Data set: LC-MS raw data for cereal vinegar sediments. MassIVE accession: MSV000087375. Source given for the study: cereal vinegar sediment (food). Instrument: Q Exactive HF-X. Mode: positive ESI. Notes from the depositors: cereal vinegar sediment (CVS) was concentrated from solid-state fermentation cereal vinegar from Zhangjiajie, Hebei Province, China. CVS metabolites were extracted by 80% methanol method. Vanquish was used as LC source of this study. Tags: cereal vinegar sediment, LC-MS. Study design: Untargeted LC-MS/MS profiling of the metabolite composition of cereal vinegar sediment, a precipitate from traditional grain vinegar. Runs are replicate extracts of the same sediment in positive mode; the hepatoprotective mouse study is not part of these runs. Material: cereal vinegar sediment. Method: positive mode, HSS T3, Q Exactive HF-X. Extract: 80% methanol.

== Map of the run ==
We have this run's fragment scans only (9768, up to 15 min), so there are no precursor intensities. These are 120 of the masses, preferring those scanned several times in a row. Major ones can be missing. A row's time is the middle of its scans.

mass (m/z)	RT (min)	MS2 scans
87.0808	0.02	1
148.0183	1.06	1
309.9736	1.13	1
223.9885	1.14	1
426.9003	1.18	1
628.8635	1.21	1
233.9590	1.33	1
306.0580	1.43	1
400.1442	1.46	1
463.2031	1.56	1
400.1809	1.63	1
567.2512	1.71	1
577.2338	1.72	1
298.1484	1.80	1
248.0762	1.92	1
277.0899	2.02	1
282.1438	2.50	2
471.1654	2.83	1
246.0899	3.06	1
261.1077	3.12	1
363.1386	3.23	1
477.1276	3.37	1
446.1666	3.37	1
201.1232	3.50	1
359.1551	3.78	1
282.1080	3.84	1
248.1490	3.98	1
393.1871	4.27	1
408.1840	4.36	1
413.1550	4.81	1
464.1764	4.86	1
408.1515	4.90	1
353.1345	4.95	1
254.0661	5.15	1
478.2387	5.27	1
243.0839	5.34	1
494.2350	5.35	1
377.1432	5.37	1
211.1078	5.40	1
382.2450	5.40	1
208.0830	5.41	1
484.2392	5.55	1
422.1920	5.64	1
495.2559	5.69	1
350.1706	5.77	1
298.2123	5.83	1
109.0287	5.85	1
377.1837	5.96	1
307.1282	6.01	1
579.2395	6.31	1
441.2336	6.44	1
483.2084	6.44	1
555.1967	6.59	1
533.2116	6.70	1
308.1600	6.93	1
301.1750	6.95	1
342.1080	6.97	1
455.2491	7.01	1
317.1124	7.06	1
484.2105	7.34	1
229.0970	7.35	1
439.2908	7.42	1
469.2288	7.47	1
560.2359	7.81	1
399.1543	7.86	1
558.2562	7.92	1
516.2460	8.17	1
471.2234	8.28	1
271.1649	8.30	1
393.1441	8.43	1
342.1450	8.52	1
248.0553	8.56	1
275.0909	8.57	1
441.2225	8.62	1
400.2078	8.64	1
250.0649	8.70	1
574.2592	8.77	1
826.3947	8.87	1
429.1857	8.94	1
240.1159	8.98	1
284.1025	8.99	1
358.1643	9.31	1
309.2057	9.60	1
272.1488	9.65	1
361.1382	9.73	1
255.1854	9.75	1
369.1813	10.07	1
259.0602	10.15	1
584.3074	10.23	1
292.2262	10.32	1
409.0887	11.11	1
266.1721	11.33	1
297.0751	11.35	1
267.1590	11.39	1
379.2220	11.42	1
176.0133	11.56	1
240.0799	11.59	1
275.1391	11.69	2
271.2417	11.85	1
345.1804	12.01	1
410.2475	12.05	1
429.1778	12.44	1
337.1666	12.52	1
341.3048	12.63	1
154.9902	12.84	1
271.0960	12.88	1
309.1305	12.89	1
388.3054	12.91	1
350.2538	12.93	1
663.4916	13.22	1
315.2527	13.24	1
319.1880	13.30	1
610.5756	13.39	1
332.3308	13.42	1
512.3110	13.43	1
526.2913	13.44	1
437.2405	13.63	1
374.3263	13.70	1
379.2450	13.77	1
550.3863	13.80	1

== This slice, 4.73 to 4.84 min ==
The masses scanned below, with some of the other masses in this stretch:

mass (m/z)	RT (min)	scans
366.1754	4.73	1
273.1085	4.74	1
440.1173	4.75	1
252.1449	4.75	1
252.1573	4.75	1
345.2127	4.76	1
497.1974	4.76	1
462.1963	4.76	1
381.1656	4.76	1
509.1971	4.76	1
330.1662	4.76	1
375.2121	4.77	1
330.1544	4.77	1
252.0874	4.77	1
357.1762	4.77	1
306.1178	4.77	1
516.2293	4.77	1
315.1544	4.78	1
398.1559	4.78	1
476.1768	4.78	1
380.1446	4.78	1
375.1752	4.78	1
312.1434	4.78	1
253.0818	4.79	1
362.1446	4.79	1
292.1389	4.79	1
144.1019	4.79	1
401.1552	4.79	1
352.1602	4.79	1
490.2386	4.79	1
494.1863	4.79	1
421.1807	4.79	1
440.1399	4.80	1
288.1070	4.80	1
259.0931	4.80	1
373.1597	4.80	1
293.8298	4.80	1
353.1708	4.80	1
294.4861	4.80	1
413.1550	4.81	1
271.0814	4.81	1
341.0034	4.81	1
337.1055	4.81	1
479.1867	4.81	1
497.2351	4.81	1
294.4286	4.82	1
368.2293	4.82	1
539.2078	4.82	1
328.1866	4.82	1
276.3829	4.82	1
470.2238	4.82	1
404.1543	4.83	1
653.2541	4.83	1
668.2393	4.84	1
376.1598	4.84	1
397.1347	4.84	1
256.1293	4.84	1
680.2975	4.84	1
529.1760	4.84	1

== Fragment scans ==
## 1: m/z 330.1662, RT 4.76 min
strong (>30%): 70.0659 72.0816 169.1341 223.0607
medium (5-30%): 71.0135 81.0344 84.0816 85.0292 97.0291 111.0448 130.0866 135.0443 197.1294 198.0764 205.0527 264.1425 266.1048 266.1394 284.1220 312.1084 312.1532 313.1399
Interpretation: By mass alone: 169.1341 C9H17N2O+, 130.0866 C6H12NO2+, 111.0448 C6H7O2+, 97.0291 C5H5O2+, 85.0292 C4H5O2+, 84.0816 C5H10N+, 81.0344 C5H5O+, 72.0816 C4H10N+, 71.0135 C3H3O2+, 70.0659 C4H8N+.

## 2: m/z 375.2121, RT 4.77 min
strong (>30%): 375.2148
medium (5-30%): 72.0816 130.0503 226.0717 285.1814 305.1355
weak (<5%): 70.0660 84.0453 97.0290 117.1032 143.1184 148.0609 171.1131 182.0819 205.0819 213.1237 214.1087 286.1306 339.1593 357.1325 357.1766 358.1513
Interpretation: Ranked ion formulas (unconfirmed): C17H31N2O7+ 0.43. By mass alone: 171.1131 C8H15N2O2+, 148.0609 C5H10NO4+, 143.1184 C7H15N2O+, 130.0503 C5H8NO3+, 117.1032 C5H13N2O+, 97.0290 C5H5O2+, 72.0816 C4H10N+.

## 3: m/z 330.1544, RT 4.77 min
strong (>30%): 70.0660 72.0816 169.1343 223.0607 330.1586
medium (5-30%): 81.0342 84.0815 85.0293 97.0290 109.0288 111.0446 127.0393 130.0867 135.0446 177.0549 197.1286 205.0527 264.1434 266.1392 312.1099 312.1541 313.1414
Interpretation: Losses from the precursor: CH2O2 + H2O to 266.1392. By mass alone: 169.1343 C9H17N2O+, 130.0867 C6H12NO2+, 127.0393 C6H7O3+, 111.0446 C6H7O2+, 109.0288 C6H5O2+, 97.0290 C5H5O2+, 84.0815 C5H10N+, 81.0342 C5H5O+, 72.0816 C4H10N+.

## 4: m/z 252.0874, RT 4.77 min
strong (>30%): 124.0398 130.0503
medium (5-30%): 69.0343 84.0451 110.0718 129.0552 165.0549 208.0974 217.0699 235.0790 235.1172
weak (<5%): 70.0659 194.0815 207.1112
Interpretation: Tentative composition C12H14NO5+. (p = 0.72).
Peaks: 208.0974: C11H14NO3+ (CO2 lost); 194.0815: C10H12NO3+ (C2H2O2 lost); 165.0549: C9H9O3+ (C3H5NO2 lost); 130.0503: C5H8NO3+; 129.0552: C6H9O3+; 124.0398: C6H6NO2+; 84.0451: C4H6NO+; 70.0659: C4H8N+; 69.0343: C4H5O+

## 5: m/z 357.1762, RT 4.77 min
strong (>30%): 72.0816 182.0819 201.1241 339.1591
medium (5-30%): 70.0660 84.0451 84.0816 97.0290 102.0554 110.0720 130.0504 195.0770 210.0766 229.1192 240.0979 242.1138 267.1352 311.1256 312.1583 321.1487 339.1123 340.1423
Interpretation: By mass alone: 130.0504 C5H8NO3+, 110.0720 C5H8N3+, 102.0554 C4H8NO2+, 97.0290 C5H5O2+, 84.0816 C5H10N+, 84.0451 C4H6NO+, 72.0816 C4H10N+, 70.0660 C4H8N+.

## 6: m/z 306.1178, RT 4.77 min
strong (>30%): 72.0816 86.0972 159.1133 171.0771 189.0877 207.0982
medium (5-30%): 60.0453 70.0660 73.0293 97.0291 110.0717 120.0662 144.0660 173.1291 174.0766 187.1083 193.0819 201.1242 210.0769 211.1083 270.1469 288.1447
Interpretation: Tentative composition C12H20NO8+. Another ion of the same compound would help confirm this. Some main peaks are unassigned, so the spectrum may be mixed.

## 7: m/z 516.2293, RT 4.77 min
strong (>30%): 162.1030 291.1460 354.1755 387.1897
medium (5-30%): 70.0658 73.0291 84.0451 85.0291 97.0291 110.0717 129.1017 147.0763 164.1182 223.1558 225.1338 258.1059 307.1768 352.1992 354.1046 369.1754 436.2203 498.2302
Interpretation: Ranked ion formulas (unconfirmed): C21H34N5O10+ 0.14. Losses from the precursor: C5H7NO3 to 387.1897. By mass alone: 162.1030 C9H12N3+, 110.0717 C5H8N3+, 97.0291 C5H5O2+, 85.0291 C4H5O2+, 84.0451 C4H6NO+, 73.0291 C3H5O2+, 70.0658 C4H8N+.

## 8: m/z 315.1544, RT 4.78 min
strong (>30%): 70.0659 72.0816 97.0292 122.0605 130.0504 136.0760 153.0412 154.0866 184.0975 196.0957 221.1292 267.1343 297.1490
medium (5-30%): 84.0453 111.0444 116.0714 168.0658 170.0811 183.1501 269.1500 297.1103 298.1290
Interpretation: Ranked ion formulas (unconfirmed): C14H23N2O6+ 0.88. The first would be C14H22N2O6 as [M+H]+. If C14H23N2O6+: peaks explained: 298.1290 C14H20NO6+, 269.1500 C13H21N2O4+, 267.1343 C13H19N2O4+, 221.1292 C12H17N2O2+, 184.0975 C9H14NO3+, 183.1501 C10H19N2O+, 170.0811 C8H12NO3+, 168.0658 C8H10NO3+, 154.0866 C8H12NO2+, 136.0760 C8H10NO+, 130.0504 C5H8NO3+, 122.0605 C7H8NO+, 116.0714 C5H10NO2+, 111.0444 C6H7O2+, 97.0292 C5H5O2+, 84.0453 C4H6NO+, 72.0816 C4H10N+, 70.0659 C4H8N+. Losses from the precursor: NH3 to 298.1290, CH2O2 to 269.1500.

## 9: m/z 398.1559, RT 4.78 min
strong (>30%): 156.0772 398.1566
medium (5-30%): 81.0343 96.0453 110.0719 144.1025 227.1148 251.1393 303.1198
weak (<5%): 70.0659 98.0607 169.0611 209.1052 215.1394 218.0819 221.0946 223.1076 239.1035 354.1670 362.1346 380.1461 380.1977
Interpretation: By mass alone: 156.0772 C6H10N3O2+, 144.1025 C7H14NO2+, 110.0719 C5H8N3+, 98.0607 C5H8NO+, 96.0453 C5H6NO+, 81.0343 C5H5O+, 70.0659 C4H8N+.

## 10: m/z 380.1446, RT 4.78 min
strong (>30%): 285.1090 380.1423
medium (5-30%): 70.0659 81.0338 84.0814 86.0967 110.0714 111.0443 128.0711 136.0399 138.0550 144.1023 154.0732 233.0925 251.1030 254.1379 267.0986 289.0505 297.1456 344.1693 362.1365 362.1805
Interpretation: Losses from the precursor: H2O to 362.1365, HCl to 344.1693, C5H7NO3 to 251.1030. By mass alone: 144.1023 C7H14NO2+, 138.0550 C7H8NO2+, 128.0711 C6H10NO2+, 111.0443 C6H7O2+, 110.0714 C5H8N3+, 86.0967 C5H12N+, 84.0814 C5H10N+, 81.0338 C5H5O+, 70.0659 C4H8N+.

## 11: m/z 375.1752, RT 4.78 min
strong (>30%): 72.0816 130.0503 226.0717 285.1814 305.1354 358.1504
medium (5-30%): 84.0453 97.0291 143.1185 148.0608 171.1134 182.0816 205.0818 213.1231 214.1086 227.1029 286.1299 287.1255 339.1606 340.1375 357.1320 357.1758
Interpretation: Ranked ion formulas (unconfirmed): C16H27N2O8+ 0.77; C15H24N6NaO4+ 0.16. If C16H27N2O8+: assigned product ions: 358.1504 C16H24NO8+, 305.1354 C12H21N2O7+, 287.1255 C12H19N2O6+, 286.1299 C13H20NO6+, 285.1814 C14H25N2O4+, 227.1029 C10H15N2O4+, 226.0717 C10H12NO5+, 214.1086 C10H16NO4+, 205.0818 C7H13N2O5+, 182.0816 C9H12NO3+, 171.1134 C8H15N2O2+, 148.0608 C5H10NO4+, 143.1185 C7H15N2O+, 130.0503 C5H8NO3+, 97.0291 C5H5O2+, 84.0453 C4H6NO+, 72.0816 C4H10N+. Losses from the precursor: NH3 to 358.1504, C6H10O5 to 213.1231.

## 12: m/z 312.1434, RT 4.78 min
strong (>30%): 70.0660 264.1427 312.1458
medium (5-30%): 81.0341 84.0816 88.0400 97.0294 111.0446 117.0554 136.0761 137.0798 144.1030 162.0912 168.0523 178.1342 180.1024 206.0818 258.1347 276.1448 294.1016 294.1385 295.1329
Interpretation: Losses from the precursor: C5H8O4 to 180.1024. By mass alone: 144.1030 C7H14NO2+, 136.0761 C8H10NO+, 117.0554 C5H9O3+, 111.0446 C6H7O2+, 88.0400 C3H6NO2+, 84.0816 C5H10N+, 81.0341 C5H5O+.

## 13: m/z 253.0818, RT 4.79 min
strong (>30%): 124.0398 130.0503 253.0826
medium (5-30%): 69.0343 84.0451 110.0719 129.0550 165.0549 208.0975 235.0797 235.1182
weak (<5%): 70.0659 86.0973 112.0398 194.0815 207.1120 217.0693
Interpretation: Tentative composition C11H13N2O5+. (p = 0.56).
Peaks: 253.0826: C11H13N2O5+ (precursor); 194.0815: C10H12NO3+ (CHNO2 lost); 165.0549: C9H9O3+ (C2H4N2O2 lost); 130.0503: C5H8NO3+; 129.0550: C6H9O3+; 124.0398: C6H6NO2+; 112.0398: C5H6NO2+; 84.0451: C4H6NO+; 70.0659: C4H8N+; 69.0343: C4H5O+

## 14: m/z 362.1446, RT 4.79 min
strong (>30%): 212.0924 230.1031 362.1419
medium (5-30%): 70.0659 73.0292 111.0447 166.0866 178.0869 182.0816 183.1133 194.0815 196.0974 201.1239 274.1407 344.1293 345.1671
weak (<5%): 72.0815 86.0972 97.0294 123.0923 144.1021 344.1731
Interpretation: Likely formula C15H23NO9 ([M+H]+, ion C15H24NO9+). (p = 0.82).
Peaks: 362.1419: C15H24NO9+ (precursor); 230.1031: C10H16NO5+; 212.0924: C10H14NO4+; 196.0974: C10H14NO3+; 194.0815: C10H12NO3+; 182.0816: C9H12NO3+; 178.0869: C10H12NO2+; 166.0866: C9H12NO2+; 144.1021: C7H14NO2+; 111.0447: C6H7O2+; 97.0294: C5H5O2+; 86.0972: C5H12N+; 73.0292: C3H5O2+; 72.0815: C4H10N+; 70.0659: C4H8N+

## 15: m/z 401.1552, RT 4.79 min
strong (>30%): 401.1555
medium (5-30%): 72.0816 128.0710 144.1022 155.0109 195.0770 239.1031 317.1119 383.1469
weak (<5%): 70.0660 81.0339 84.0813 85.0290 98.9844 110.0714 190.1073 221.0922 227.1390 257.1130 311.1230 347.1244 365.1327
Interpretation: Losses from the precursor: H2O to 383.1469, 3 H2O to 347.1244, C6H10O5 to 239.1031, C6H12O6 to 221.0922. By mass alone: 144.1022 C7H14NO2+, 128.0710 C6H10NO2+, 110.0714 C5H8N3+, 85.0290 C4H5O2+, 84.0813 C5H10N+, 81.0339 C5H5O+, 72.0816 C4H10N+.

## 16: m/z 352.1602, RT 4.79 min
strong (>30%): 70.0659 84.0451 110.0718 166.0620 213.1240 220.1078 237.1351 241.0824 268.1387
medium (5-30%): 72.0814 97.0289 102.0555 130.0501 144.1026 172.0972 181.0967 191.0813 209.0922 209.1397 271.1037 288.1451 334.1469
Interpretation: Losses from the precursor: CH2O2 + H2O to 288.1451, C6H12O6 to 172.0972. By mass alone: 172.0972 C8H14NO3+, 144.1026 C7H14NO2+, 130.0501 C5H8NO3+, 110.0718 C5H8N3+, 102.0555 C4H8NO2+, 97.0289 C5H5O2+, 84.0451 C4H6NO+, 72.0814 C4H10N+, 70.0659 C4H8N+.

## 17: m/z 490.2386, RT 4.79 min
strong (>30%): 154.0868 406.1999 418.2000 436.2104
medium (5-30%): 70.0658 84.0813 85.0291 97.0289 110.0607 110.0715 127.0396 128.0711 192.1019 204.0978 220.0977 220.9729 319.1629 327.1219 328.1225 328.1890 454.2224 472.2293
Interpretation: Ranked ion formulas (unconfirmed): C21H36N3O10+ 0.55. The first would be C21H35N3O10 as [M+H]+. If C21H36N3O10+: fragment formulas: 436.2104 C21H30N3O7+, 418.2000 C21H28N3O6+, 406.1999 C20H28N3O6+, 328.1890 C15H26N3O5+, 220.0977 C12H14NO3+, 204.0978 C7H14N3O4+, 192.1019 C11H14NO2+, 154.0868 C8H12NO2+, 128.0711 C6H10NO2+, 127.0396 C6H7O3+, 110.0715 C5H8N3+, 110.0607 C6H8NO+, 97.0289 C5H5O2+, 85.0291 C4H5O2+, 84.0813 C5H10N+, 70.0658 C4H8N+. Losses from the precursor: H2O to 472.2293.

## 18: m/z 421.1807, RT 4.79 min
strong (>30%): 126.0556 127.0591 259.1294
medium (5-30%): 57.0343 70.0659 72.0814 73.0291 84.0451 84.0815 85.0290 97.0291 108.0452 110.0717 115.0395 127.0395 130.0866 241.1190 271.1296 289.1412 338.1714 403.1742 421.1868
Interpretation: Likely formula C17H28N2O10 ([M+H]+, ion C17H29N2O10+). (p = 0.88).
Peaks: 421.1868: C17H29N2O10+ (precursor); 289.1412: C12H21N2O6+; 271.1296: C12H19N2O5+; 259.1294: C11H19N2O5+; 241.1190: C11H17N2O4+; 130.0866: C6H12NO2+; 127.0395: C6H7O3+; 126.0556: C6H8NO2+; 115.0395: C5H7O3+; 108.0452: C6H6NO+; 97.0291: C5H5O2+; 85.0290: C4H5O2+; 84.0815: C5H10N+; 84.0451: C4H6NO+; 73.0291: C3H5O2+; 72.0814: C4H10N+; 70.0659: C4H8N+; 57.0343: C3H5O+

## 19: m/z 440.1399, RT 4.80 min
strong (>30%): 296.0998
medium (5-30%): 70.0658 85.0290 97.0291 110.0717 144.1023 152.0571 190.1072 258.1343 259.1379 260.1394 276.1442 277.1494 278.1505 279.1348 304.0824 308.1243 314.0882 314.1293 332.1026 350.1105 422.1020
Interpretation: Tentative composition C17H22N5O9+. (p = 0.75).
Peaks: 350.1105: C14H16N5O6+ (C3H6O3 lost); 332.1026: C16H16N2O6+•; 314.0882: C13H16NO8+; 304.0824: C15H14NO6+; 279.1348: C14H19N2O4+; 278.1505: C14H20N3O3+; 152.0571: C5H6N5O+; 144.1023: C7H14NO2+; 110.0717: C5H8N3+; 97.0291: C5H5O2+; 85.0290: C4H5O2+; 70.0658: C4H8N+

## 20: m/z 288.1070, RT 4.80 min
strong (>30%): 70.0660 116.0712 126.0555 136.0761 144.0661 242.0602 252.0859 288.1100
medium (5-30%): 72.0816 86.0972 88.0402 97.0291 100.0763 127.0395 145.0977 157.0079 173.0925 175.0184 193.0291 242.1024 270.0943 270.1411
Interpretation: Tentative composition C12H18NO7+. A better scan would help confirm this. (p = 0.68).
Peaks: 288.1100: C12H18NO7+ (precursor); 242.1024: C11H16NO5+ (CH2O2 lost); 144.0661: C6H10NO3+; 136.0761: C8H10NO+; 127.0395: C6H7O3+; 126.0555: C6H8NO2+; 116.0712: C5H10NO2+; 100.0763: C5H10NO+; 97.0291: C5H5O2+; 88.0402: C3H6NO2+; 86.0972: C5H12N+; 72.0816: C4H10N+; 70.0660: C4H8N+

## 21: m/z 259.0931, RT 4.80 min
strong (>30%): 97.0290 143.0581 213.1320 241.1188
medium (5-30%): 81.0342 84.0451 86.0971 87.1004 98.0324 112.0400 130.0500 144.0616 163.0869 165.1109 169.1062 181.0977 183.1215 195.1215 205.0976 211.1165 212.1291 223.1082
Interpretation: By mass alone: 130.0500 C5H8NO3+, 112.0400 C5H6NO2+, 97.0290 C5H5O2+, 86.0971 C5H12N+, 84.0451 C4H6NO+, 81.0342 C5H5O+.

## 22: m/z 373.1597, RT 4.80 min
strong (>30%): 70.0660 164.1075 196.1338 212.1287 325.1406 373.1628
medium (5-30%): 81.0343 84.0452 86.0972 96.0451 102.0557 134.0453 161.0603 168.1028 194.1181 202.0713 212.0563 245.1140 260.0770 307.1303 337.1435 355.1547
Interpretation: Tentative composition C16H25N2O8+. (p = 0.72).
Peaks: 373.1628: C16H25N2O8+ (precursor); 325.1406: C15H21N2O6+ (CH4O2 lost); 307.1303: C15H19N2O5+; 260.0770: C10H14NO7+; 245.1140: C10H17N2O5+; 212.1287: C11H18NO3+; 212.0563: C9H10NO5+; 202.0713: C8H12NO5+; 196.1338: C11H18NO2+; 194.1181: C11H16NO2+; 168.1028: C9H14NO2+; 164.1075: C10H14NO+; 161.0603: C10H9O2+; 134.0453: C4H8NO4+; 102.0557: C4H8NO2+; 96.0451: C5H6NO+; 86.0972: C5H12N+; 84.0452: C4H6NO+; 81.0343: C5H5O+; 70.0660: C4H8N+

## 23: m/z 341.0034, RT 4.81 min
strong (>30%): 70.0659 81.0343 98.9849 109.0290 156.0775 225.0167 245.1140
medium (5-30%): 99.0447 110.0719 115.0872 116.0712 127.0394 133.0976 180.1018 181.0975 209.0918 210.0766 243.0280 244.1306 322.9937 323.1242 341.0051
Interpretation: Losses from the precursor: H2O to 322.9937, H3PO4 to 243.0280. By mass alone: 133.0976 C5H13N2O2+, 127.0394 C6H7O3+, 116.0712 C5H10NO2+, 115.0872 C5H11N2O+, 110.0719 C5H8N3+, 109.0290 C6H5O2+, 99.0447 C5H7O2+, 81.0343 C5H5O+, 70.0659 C4H8N+.

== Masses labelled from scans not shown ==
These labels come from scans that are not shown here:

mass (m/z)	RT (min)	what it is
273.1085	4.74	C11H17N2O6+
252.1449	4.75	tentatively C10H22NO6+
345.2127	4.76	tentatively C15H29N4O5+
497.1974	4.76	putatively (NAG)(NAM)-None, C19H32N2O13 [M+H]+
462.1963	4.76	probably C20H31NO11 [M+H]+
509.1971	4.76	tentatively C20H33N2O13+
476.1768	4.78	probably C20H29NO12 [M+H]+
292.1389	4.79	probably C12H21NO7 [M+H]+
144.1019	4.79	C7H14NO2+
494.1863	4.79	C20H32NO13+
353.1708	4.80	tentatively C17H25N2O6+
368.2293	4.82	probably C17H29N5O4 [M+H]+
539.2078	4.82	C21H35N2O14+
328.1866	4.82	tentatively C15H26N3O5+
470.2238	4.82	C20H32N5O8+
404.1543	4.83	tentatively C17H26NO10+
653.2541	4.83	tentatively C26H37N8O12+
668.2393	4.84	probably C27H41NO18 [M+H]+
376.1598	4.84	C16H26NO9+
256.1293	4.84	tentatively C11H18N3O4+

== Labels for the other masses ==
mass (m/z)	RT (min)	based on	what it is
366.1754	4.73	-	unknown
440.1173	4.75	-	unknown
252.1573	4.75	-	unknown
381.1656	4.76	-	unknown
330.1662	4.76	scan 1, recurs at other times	unknown (perhaps background, or a peak's tail)
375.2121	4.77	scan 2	unknown
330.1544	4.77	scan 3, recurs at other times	unknown (perhaps background, or a peak's tail)
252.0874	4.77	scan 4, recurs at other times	tentatively C12H14NO5+ (perhaps background, or a peak's tail)
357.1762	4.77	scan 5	unknown
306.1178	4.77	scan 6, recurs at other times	tentatively C12H20NO8+ (the spectrum may be mixed) (perhaps background, or a peak's tail)
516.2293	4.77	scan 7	unknown
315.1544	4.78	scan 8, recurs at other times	unknown (perhaps background, or a peak's tail)
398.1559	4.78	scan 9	unknown
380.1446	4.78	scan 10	unknown
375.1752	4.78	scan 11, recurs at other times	unknown (perhaps background, or a peak's tail)
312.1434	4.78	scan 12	unknown
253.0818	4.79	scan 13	tentatively C11H13N2O5+
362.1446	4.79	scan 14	probably C15H23NO9 [M+H]+
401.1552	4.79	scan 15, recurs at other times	unknown (perhaps background, or a peak's tail)
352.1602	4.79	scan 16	unknown
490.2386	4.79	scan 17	unknown
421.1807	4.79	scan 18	probably C17H28N2O10 [M+H]+
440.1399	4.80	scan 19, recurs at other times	tentatively C17H22N5O9+ (perhaps background, or a peak's tail)
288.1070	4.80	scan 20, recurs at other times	tentatively C12H18NO7+ (perhaps background, or a peak's tail)
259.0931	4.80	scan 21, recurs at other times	unknown (perhaps background, or a peak's tail)
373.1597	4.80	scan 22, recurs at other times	tentatively C16H25N2O8+ (perhaps background, or a peak's tail)
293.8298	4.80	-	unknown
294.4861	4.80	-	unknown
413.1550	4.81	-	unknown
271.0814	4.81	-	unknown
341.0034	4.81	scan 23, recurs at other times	unknown (perhaps background, or a peak's tail)
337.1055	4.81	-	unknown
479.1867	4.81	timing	probably [M+H-H2O]+ of the molecule that gives 497.1974 (putatively (NAG)(NAM)-None)
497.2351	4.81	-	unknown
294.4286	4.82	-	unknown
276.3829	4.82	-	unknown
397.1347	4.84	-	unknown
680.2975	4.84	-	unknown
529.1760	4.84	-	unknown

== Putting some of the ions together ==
- At 4.76 min, 2 masses probably come from one molecule, putatively (NAG)(NAM)-None (C19H32N2O13): 497.1974 [M+H]+ and 479.1867 [M+H-H2O]+.